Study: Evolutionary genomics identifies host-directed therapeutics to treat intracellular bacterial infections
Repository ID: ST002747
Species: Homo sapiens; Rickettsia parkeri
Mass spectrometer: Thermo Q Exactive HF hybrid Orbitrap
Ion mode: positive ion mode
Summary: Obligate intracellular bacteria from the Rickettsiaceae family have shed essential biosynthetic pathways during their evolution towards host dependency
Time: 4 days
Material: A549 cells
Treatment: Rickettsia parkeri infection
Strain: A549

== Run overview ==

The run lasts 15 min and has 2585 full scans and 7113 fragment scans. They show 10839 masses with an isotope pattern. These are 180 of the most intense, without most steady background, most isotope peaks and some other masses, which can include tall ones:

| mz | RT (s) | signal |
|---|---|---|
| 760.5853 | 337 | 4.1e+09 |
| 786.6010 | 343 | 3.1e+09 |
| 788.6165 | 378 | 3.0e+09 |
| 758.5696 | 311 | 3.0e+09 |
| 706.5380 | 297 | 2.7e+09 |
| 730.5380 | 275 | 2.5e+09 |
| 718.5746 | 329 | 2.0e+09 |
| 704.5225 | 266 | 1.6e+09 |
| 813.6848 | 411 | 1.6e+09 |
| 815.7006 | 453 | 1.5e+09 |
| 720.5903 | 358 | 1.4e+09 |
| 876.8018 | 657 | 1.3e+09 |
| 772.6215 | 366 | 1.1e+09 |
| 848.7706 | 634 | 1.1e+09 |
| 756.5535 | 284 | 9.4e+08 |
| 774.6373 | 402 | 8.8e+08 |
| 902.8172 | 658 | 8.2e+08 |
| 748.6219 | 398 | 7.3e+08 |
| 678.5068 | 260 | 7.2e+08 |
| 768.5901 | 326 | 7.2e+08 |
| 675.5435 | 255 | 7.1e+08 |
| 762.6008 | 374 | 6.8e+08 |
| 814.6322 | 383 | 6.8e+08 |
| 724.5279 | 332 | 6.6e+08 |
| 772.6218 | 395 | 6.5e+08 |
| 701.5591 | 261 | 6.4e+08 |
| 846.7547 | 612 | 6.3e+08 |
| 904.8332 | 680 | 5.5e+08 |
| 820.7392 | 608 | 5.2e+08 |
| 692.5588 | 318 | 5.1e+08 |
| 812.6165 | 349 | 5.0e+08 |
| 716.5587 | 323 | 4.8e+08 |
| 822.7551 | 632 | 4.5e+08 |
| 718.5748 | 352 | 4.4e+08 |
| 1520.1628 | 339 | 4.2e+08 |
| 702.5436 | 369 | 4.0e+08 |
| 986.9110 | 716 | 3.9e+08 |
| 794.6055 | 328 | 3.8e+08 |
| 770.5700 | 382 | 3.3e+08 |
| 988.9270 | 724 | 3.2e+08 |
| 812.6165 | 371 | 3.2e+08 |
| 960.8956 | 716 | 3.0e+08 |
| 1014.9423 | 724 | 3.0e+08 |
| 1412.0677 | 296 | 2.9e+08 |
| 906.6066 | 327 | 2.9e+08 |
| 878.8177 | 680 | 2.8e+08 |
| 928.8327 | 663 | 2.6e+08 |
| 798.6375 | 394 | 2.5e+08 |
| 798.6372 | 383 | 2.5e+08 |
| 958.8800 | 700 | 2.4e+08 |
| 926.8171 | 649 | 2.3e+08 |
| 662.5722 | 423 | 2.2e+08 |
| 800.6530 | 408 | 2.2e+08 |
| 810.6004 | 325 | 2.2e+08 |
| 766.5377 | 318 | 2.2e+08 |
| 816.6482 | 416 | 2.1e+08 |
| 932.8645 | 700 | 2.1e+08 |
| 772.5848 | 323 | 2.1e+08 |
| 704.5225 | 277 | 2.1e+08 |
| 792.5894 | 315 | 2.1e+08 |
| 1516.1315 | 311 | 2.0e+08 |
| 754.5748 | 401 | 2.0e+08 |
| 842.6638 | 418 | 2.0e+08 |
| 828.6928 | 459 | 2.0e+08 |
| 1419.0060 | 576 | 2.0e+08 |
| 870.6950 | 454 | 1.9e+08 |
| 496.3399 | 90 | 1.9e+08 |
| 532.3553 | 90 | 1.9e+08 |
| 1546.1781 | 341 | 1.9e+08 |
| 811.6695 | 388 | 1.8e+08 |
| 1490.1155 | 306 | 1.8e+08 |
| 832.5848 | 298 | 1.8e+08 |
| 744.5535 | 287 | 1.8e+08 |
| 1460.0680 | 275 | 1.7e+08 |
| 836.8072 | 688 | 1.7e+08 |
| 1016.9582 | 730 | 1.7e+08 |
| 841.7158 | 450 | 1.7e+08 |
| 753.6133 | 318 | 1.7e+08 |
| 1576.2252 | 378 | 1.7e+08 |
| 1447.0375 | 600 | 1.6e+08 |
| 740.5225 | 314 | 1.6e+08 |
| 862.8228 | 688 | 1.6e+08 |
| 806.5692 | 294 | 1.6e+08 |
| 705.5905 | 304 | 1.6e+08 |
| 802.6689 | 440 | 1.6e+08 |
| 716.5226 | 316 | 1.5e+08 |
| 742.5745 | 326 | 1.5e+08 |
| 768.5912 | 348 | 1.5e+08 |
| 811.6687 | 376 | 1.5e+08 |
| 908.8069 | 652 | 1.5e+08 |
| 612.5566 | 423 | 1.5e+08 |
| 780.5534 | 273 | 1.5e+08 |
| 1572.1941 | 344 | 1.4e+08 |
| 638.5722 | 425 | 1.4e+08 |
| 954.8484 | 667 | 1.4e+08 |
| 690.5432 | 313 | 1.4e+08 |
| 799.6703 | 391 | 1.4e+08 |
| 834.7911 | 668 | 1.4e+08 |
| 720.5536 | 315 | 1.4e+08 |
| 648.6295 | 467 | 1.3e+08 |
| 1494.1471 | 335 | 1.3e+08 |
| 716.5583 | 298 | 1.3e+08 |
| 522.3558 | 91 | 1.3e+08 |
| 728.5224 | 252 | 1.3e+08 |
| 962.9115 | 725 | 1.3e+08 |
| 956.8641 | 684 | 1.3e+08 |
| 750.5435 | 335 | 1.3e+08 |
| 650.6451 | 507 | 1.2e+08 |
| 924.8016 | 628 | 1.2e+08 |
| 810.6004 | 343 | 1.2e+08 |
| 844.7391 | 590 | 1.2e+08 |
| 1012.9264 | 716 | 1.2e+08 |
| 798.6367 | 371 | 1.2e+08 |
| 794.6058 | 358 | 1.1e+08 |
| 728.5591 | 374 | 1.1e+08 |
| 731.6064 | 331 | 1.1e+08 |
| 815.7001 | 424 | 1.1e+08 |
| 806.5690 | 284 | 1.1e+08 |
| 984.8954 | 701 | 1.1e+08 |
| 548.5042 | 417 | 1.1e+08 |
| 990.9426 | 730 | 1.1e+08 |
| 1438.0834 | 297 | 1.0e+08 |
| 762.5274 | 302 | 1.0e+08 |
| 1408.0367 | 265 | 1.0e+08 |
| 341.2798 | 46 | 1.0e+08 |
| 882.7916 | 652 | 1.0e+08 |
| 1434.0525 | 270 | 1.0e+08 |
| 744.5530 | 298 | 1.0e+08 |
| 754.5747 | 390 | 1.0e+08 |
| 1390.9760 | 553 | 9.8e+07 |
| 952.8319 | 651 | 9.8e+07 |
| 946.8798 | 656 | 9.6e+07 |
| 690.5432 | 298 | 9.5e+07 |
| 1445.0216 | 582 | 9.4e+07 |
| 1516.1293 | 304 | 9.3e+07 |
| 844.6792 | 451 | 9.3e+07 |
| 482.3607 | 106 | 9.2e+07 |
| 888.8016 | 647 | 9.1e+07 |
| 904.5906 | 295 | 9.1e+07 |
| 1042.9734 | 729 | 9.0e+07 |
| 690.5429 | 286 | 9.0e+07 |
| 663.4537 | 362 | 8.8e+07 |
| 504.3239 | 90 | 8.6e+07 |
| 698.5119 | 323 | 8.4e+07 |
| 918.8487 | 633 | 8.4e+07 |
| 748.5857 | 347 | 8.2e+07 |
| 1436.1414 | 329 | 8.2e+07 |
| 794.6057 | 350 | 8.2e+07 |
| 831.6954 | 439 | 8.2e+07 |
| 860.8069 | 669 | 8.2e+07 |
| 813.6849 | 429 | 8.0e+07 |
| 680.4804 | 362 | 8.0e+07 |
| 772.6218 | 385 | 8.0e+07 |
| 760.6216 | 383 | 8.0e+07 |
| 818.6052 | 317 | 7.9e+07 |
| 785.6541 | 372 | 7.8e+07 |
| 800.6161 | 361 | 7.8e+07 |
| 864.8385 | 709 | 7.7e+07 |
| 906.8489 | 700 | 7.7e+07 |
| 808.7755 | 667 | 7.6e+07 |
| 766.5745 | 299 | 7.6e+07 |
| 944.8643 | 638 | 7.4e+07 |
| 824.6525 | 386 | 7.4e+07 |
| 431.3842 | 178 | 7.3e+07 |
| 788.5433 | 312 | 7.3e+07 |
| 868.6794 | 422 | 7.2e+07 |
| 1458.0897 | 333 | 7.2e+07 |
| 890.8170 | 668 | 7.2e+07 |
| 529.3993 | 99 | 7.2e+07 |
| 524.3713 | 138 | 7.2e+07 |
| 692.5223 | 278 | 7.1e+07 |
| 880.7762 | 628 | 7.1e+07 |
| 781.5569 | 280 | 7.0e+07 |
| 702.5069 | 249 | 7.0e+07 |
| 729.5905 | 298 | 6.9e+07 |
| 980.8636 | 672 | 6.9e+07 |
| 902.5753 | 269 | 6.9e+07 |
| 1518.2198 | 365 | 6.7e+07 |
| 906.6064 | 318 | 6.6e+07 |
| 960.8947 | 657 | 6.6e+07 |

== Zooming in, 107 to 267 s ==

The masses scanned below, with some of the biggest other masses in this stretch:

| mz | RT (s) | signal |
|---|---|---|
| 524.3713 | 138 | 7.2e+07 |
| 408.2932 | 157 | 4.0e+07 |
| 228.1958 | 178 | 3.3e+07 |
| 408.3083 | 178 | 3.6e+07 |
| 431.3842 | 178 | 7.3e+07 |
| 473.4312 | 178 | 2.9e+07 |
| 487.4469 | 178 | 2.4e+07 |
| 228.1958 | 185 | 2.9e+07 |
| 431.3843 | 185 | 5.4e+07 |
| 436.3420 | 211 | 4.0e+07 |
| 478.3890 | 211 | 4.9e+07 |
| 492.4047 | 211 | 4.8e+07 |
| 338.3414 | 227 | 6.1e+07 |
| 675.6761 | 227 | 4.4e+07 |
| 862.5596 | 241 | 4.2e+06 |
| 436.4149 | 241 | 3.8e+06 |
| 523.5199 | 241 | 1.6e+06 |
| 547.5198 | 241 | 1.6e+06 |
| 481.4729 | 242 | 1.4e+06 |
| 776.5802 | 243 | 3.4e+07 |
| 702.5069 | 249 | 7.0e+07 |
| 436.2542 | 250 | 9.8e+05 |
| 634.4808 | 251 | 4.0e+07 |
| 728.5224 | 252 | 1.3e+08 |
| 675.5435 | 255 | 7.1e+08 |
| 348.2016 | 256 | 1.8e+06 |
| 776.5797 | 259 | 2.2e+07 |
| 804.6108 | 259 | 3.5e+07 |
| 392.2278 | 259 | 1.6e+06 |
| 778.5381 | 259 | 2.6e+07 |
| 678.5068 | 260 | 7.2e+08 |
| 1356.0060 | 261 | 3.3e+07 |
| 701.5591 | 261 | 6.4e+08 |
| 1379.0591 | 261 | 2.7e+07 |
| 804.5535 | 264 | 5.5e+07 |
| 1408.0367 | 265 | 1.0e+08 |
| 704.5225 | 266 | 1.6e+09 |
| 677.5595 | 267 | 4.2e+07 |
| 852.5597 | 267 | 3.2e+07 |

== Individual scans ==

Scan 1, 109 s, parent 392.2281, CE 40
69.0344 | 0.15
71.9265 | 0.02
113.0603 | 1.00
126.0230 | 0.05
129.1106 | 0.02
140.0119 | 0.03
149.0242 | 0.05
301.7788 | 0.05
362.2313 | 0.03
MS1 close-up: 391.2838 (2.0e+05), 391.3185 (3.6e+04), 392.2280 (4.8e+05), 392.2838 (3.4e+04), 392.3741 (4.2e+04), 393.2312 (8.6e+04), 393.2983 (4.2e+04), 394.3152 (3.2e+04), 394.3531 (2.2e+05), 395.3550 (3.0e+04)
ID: Tentatively C=C(C)C(=O)OCCOCCOCCOCCOCCOC(=O)C(=C)C or a related isomer (C18H30O8, [M+NH4]+). (p = 0.52).
Peak formulas, by exact mass:
  69.0344 = C4H5O+
  113.0603 = C6H9O2+
  149.0242 = C8H5O3+
Possible structures for C18H30O8 [M+NH4]+ (probability):
  C=C(C)C(=O)OCCOCCOCCOCCOCCOC(=O)C(=C)C, p=0.37
  other, p=0.63

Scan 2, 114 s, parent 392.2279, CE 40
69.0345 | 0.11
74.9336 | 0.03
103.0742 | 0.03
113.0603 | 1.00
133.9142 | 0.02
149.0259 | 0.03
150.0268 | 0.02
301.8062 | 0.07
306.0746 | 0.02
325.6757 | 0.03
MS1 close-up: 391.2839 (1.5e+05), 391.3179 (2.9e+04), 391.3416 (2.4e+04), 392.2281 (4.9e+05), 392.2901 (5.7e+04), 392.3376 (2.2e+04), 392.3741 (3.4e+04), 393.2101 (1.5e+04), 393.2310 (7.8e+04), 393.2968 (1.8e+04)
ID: [M+NH4]+ of C18H30O8; best candidate, uncertain: C=C(C)C(=O)OCCOCCOCCOCCOCCOC(=O)C(=C)C. A better scan would help confirm this. (p = 0.57).
Peak formulas, by exact mass:
  69.0345 = C4H5O+
  113.0603 = C6H9O2+
Possible structures for C18H30O8 [M+NH4]+ (probability):
  C=C(C)C(=O)OCCOCCOCCOCCOCCOC(=O)C(=C)C, p=0.57
  other, p=0.43

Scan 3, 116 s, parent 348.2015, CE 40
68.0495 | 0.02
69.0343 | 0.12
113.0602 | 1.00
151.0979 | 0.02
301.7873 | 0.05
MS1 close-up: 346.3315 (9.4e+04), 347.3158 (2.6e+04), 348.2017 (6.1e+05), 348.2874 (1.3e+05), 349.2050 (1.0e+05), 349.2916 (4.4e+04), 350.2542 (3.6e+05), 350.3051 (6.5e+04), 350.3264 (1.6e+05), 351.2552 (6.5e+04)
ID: Tentatively Tetraethylene glycol dimethacrylate, C=C(C)C(=O)OCCOCCOCCOCCOC(=O)C(=C)C or a related isomer (C16H26O7, [M+NH4]+). (p = 0.52).
Peak formulas, by exact mass:
  69.0343 = C4H5O+
  113.0602 = C6H9O2+
Possible structures for C16H26O7 [M+NH4]+ (probability):
  Tetraethylene glycol dimethacrylate, C=C(C)C(=O)OCCOCCOCCOCCOC(=O)C(=C)C, p=0.33
  other, p=0.67

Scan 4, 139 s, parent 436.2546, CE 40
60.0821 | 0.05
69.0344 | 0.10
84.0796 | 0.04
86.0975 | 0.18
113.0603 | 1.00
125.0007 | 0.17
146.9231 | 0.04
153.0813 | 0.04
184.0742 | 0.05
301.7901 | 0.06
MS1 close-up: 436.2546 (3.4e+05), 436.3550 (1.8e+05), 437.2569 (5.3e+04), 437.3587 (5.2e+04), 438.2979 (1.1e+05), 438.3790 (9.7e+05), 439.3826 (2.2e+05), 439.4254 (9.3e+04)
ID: [M+NH4]+ of C20H34O9; best candidate, uncertain: C=C(C)C(=O)OCCOCCOCCOCCOCCOCCOC(=O)C(=C)C. (p = 0.56). Class: Carboxylic acids and derivatives. A better scan would help confirm this.
Peak formulas, by exact mass:
  69.0344 = C4H5O+
  113.0603 = C6H9O2+
Possible structures for C20H34O9 [M+NH4]+ (probability):
  C=C(C)C(=O)OCCOCCOCCOCCOCCOCCOC(=O)C(=C)C, p=0.56
  other, p=0.44

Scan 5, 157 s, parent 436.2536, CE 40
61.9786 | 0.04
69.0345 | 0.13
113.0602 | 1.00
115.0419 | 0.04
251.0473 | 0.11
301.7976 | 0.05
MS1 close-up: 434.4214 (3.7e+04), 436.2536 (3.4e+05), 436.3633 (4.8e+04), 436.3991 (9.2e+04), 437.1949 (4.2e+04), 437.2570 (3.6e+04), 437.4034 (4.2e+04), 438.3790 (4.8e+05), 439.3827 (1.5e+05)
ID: C20H38NO9+; most likely C20H34O9 as [M+NH4]+. No structure assigned. (p = 0.97). Class: Carboxylic acids and derivatives.
Peak formulas, by exact mass:
  69.0345 = C4H5O+
  113.0602 = C6H9O2+
Possible structures for C20H34O9 [M+NH4]+ (probability):
  C=C(C)C(=O)OCCOCCOCCOCCOCCOCCOC(=O)C(=C)C, p=0.56
  other, p=0.44

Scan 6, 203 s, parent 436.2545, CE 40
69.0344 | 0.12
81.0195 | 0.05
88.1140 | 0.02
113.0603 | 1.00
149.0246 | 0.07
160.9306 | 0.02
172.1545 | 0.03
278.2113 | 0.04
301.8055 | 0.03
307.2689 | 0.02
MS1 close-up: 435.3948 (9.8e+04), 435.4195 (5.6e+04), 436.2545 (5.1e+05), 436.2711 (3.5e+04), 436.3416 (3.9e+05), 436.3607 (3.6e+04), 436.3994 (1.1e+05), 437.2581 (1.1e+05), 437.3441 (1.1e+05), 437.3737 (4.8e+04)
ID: [M+NH4]+ of C20H34O9; best candidate, uncertain: C=C(C)C(=O)OCCOCCOCCOCCOCCOCCOC(=O)C(=C)C. (p = 0.67) Class: Carboxylic acids and derivatives. The spectrum may be mixed.
Peak formulas, by exact mass:
  69.0344 = C4H5O+
  113.0603 = C6H9O2+
  149.0246 = C8H5O3+
Possible structures for C20H34O9 [M+NH4]+ (probability):
  C=C(C)C(=O)OCCOCCOCCOCCOCCOCCOC(=O)C(=C)C, p=0.67
  other, p=0.33

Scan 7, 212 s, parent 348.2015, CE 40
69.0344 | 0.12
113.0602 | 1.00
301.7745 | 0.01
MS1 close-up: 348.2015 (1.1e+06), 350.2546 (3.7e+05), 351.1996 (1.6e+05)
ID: Tentatively Tetraethylene glycol dimethacrylate, C=C(C)C(=O)OCCOCCOCCOCCOC(=O)C(=C)C or a related isomer (C16H26O7, [M+NH4]+). (p = 0.51). Class: Carboxylic acids and derivatives.
Peak formulas, by exact mass:
  69.0344 = C4H5O+
  113.0602 = C6H9O2+
Possible structures for C16H26O7 [M+NH4]+ (probability):
  Tetraethylene glycol dimethacrylate, C=C(C)C(=O)OCCOCCOCCOCCOC(=O)C(=C)C, p=0.33
  C=C(C)C(=O)OCCOCC(OCC)OCCOC(=O)C(=C)C, p=0.04
  other, p=0.63

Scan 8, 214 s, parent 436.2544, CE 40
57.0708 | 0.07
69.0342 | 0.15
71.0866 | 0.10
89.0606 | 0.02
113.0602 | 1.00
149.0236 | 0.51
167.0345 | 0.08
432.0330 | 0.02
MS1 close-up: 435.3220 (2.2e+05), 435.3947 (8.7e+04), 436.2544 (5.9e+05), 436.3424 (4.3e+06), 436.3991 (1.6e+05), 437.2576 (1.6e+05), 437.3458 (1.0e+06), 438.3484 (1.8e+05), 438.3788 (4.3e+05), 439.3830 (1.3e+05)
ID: [M+NH4]+ of C20H34O9; best candidate, uncertain: C=C(C)C(=O)OCCOCCOCCOCCOCCOCCOC(=O)C(=C)C. (p = 0.56) Class: Carboxylic acids and derivatives. The spectrum may be mixed.
Peak formulas, by exact mass:
  57.0708 = C4H9+
  69.0342 = C4H5O+
  71.0866 = C5H11+
  113.0602 = C6H9O2+
  149.0236 = C8H5O3+
  167.0345 = C8H7O4+
Possible structures for C20H34O9 [M+NH4]+ (probability):
  C=C(C)C(=O)OCCOCCOCCOCCOCCOCCOC(=O)C(=C)C, p=0.56
  other, p=0.44

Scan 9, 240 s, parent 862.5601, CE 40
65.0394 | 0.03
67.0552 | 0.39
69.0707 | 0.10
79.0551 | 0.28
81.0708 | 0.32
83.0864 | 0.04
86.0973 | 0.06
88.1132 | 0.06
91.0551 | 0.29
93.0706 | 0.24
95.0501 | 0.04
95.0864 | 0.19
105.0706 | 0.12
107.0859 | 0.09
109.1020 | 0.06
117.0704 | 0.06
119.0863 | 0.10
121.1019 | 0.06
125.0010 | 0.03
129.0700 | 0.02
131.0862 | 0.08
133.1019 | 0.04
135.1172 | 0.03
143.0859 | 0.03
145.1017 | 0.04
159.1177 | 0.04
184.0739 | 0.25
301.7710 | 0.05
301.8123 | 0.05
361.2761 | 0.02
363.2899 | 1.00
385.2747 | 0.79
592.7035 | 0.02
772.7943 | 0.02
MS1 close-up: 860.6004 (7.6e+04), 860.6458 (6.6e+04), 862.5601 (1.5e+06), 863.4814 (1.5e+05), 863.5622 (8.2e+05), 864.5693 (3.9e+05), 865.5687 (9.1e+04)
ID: Ion formula C48H81NO10P+; adduct and structure open. (p = 0.99). Class: Glycerophospholipids.
Peak formulas, by exact mass:
  67.0552 = C5H7+
  69.0707 = C5H9+
  79.0551 = C6H7+
  81.0708 = C6H9+
  83.0864 = C6H11+
  86.0973 = C5H12N+
  88.1132 = C5H14N+
  91.0551 = C7H7+
  93.0706 = C7H9+
  95.0501 = C6H7O+
  95.0864 = C7H11+
  105.0706 = C8H9+
  107.0859 = C8H11+
  109.1020 = C8H13+
  117.0704 = C9H9+
  119.0863 = C9H11+
  121.1019 = C9H13+
  131.0862 = C10H11+
  184.0739 = C5H15NO4P+
  385.2747 = C18H42O6P+

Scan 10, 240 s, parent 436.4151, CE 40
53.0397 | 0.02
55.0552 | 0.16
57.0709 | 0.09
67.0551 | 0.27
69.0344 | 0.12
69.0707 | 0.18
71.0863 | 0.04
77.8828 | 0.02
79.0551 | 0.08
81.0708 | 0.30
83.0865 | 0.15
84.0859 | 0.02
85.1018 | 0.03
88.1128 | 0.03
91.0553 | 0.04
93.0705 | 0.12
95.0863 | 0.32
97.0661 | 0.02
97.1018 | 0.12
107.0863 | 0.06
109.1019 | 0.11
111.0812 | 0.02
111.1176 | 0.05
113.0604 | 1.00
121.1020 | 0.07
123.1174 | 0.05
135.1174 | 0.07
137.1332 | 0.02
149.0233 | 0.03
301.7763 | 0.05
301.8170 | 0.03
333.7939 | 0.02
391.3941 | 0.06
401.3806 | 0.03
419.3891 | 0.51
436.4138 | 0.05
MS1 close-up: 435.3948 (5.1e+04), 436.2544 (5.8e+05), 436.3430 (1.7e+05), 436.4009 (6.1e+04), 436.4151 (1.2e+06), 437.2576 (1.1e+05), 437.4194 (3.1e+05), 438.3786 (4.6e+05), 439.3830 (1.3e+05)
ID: Best ion formula, uncertain: C28H54NO2+. (p = 0.79).
Peak formulas, by exact mass:
  55.0552 = C4H7+
  57.0709 = C4H9+
  67.0551 = C5H7+
  69.0344 = C4H5O+
  69.0707 = C5H9+
  79.0551 = C6H7+
  81.0708 = C6H9+
  83.0865 = C6H11+
  93.0705 = C7H9+
  95.0863 = C7H11+
  97.1018 = C7H13+
  107.0863 = C8H11+
  109.1019 = C8H13+
  111.1176 = C8H15+
  113.0604 = C6H9O2+
  121.1020 = C9H13+
  123.1174 = C9H15+
  135.1174 = C10H15+
  436.4138 = C28H54NO2+ precursor

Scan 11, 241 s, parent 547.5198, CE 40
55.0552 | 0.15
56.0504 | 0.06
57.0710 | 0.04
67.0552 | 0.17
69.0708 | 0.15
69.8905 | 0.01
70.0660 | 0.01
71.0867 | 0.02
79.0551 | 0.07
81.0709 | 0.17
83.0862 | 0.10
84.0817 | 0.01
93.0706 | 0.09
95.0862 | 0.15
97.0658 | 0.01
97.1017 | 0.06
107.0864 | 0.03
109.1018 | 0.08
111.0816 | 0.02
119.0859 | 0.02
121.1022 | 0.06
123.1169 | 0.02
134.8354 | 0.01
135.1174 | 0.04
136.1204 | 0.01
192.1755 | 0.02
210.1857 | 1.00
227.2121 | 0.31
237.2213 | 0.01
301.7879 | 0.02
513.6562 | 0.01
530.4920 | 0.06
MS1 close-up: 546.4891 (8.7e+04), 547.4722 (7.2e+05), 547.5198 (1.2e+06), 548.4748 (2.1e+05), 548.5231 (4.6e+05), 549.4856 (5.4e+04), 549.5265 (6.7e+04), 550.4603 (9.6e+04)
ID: C35H67N2O2+; most likely C35H66N2O2 as [M+H]+. No structure assigned. (p = 0.73).
Peak formulas, by exact mass:
  55.0552 = C4H7+
  56.0504 = C3H6N+
  67.0552 = C5H7+
  69.0708 = C5H9+
  79.0551 = C6H7+
  81.0709 = C6H9+
  83.0862 = C6H11+
  93.0706 = C7H9+
  95.0862 = C7H11+
  97.1017 = C7H13+
  109.1018 = C8H13+
  121.1022 = C9H13+
  210.1857 = C13H24NO+

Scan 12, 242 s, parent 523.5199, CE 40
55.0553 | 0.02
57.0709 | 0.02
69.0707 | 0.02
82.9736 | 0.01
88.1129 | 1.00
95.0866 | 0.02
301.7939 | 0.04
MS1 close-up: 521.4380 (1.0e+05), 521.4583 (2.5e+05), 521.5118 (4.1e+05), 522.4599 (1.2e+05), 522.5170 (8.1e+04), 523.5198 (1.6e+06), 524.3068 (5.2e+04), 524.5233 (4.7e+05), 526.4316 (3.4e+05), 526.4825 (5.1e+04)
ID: Best ion formula, uncertain: C33H67N2O2+. (p = 0.77). Class: Fatty Acyls.
Peak formulas, by exact mass:
  88.1129 = C5H14N+

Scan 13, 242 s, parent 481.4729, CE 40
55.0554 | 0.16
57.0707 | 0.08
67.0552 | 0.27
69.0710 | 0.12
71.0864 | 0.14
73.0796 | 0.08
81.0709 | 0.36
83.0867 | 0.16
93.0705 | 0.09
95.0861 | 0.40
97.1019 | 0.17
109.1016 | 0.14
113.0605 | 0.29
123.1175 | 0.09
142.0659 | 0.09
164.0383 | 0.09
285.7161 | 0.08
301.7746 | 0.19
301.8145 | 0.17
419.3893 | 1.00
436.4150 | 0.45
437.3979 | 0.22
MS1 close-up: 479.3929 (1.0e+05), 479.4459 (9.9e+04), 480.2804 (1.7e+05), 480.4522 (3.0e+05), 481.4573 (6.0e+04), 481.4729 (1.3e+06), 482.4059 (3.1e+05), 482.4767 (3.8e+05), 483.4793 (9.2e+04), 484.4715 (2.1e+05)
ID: Small ions: 142.0659 C10H8N+, 123.1175 C9H15+, 113.0605 C6H9O2+, 109.1016 C8H13+, 97.1019 C7H13+, 95.0861 C7H11+, 93.0705 C7H9+, 81.0709 C6H9+, 71.0864 C5H11+, 67.0552 C5H7+, 57.0707 C4H9+.

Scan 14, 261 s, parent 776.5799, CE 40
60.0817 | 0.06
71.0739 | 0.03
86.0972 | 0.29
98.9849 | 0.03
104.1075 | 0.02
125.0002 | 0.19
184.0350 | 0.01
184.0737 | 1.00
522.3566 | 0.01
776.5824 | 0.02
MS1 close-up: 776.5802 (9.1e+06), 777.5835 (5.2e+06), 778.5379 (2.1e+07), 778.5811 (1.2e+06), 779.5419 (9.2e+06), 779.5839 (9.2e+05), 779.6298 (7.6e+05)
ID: C42H83NO9P+; most likely C42H82NO9P as [M+H]+. No structure assigned. (p = 0.85). Class: Glycerophospholipids.
Peak formulas, by exact mass:
  60.0817 = C3H10N+
  86.0972 = C5H12N+
  125.0002 = C2H6O4P+
  184.0737 = C5H15NO4P+
  776.5824 = C42H83NO9P+ precursor

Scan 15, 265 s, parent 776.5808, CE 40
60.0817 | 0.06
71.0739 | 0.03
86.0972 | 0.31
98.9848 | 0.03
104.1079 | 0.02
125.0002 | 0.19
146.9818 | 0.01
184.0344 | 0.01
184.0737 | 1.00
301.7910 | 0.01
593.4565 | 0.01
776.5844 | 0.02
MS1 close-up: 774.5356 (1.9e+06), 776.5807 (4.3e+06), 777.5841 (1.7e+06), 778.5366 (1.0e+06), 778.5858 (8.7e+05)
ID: C42H83NO9P+; most likely C42H82NO9P as [M+H]+. No structure assigned. (p = 0.85). Class: Glycerophospholipids.
Peak formulas, by exact mass:
  60.0817 = C3H10N+
  86.0972 = C5H12N+
  125.0002 = C2H6O4P+
  184.0737 = C5H15NO4P+
  776.5844 = C42H83NO9P+ precursor

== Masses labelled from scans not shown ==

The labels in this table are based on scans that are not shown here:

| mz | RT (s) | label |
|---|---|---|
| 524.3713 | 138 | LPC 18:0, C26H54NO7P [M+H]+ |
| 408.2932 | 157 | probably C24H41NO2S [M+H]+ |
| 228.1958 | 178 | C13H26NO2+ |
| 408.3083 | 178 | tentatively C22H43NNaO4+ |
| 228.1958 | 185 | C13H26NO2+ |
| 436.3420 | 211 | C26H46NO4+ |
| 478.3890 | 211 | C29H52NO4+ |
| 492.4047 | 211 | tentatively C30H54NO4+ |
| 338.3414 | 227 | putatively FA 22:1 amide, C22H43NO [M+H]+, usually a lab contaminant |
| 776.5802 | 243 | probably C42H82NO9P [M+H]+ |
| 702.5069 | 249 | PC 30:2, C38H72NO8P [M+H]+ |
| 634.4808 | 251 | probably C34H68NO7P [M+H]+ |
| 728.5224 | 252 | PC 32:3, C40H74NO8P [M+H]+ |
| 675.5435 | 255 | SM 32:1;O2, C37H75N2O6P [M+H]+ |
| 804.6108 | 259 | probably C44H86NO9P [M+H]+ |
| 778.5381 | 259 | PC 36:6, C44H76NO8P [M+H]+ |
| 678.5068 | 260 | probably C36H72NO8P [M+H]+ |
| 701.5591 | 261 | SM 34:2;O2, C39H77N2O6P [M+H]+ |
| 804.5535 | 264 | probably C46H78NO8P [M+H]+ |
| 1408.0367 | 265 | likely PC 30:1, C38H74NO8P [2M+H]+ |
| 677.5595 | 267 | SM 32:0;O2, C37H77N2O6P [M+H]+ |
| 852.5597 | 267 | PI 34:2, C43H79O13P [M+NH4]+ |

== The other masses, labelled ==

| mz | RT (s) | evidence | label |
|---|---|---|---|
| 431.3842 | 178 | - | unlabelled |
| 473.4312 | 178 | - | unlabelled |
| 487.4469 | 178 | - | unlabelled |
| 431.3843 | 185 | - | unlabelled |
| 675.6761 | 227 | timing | probably [2M+H]+ of the molecule that gives 338.3414 (putatively FA 22:1 amide), usually a lab contaminant |
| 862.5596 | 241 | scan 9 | C48H81NO10P+ |
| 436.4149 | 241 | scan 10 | tentatively C28H54NO2+ |
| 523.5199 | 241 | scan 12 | tentatively C33H67N2O2+ |
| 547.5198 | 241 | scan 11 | probably C35H66N2O2 [M+H]+ |
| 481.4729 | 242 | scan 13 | unlabelled |
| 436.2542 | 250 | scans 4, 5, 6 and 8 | tentatively C=C(C)C(=O)OCCOCCOCCOCCOCCOCCOC(=O)C(=C)C, C20H34O9 [M+NH4]+, usually a lab contaminant |
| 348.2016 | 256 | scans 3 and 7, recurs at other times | tentatively Tetraethylene glycol dimethacrylate or an isomer, C16H26O7 [M+NH4]+, usually a lab contaminant (perhaps background, or a peak's tail) |
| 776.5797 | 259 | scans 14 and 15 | probably C42H82NO9P [M+H]+ |
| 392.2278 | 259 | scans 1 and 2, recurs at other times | tentatively C=C(C)C(=O)OCCOCCOCCOCCOCCOC(=O)C(=C)C or an isomer, C18H30O8 [M+NH4]+, usually a lab contaminant (perhaps background, or a peak's tail) |
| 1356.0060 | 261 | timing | probably [2M+H]+ of the molecule that gives 678.5068 (C36H72NO8P) |
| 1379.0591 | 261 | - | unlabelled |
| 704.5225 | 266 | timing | probably [M+H]+ of the molecule that gives 1408.0367 (likely PC 30:1) |

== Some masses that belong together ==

- At 227 s, 2 masses probably come from one molecule, putatively FA 22:1 amide (C22H43NO), usually a lab contaminant: 338.3414 [M+H]+ and 675.6761 [2M+H]+.
- At 260 s, 2 masses probably come from one molecule, C36H72NO8P: 678.5068 [M+H]+ and 1356.0060 [2M+H]+.
- At 265 s, 2 masses probably come from one molecule, likely PC 30:1 (C38H74NO8P): 1408.0367 [2M+H]+ and 704.5225 [M+H]+.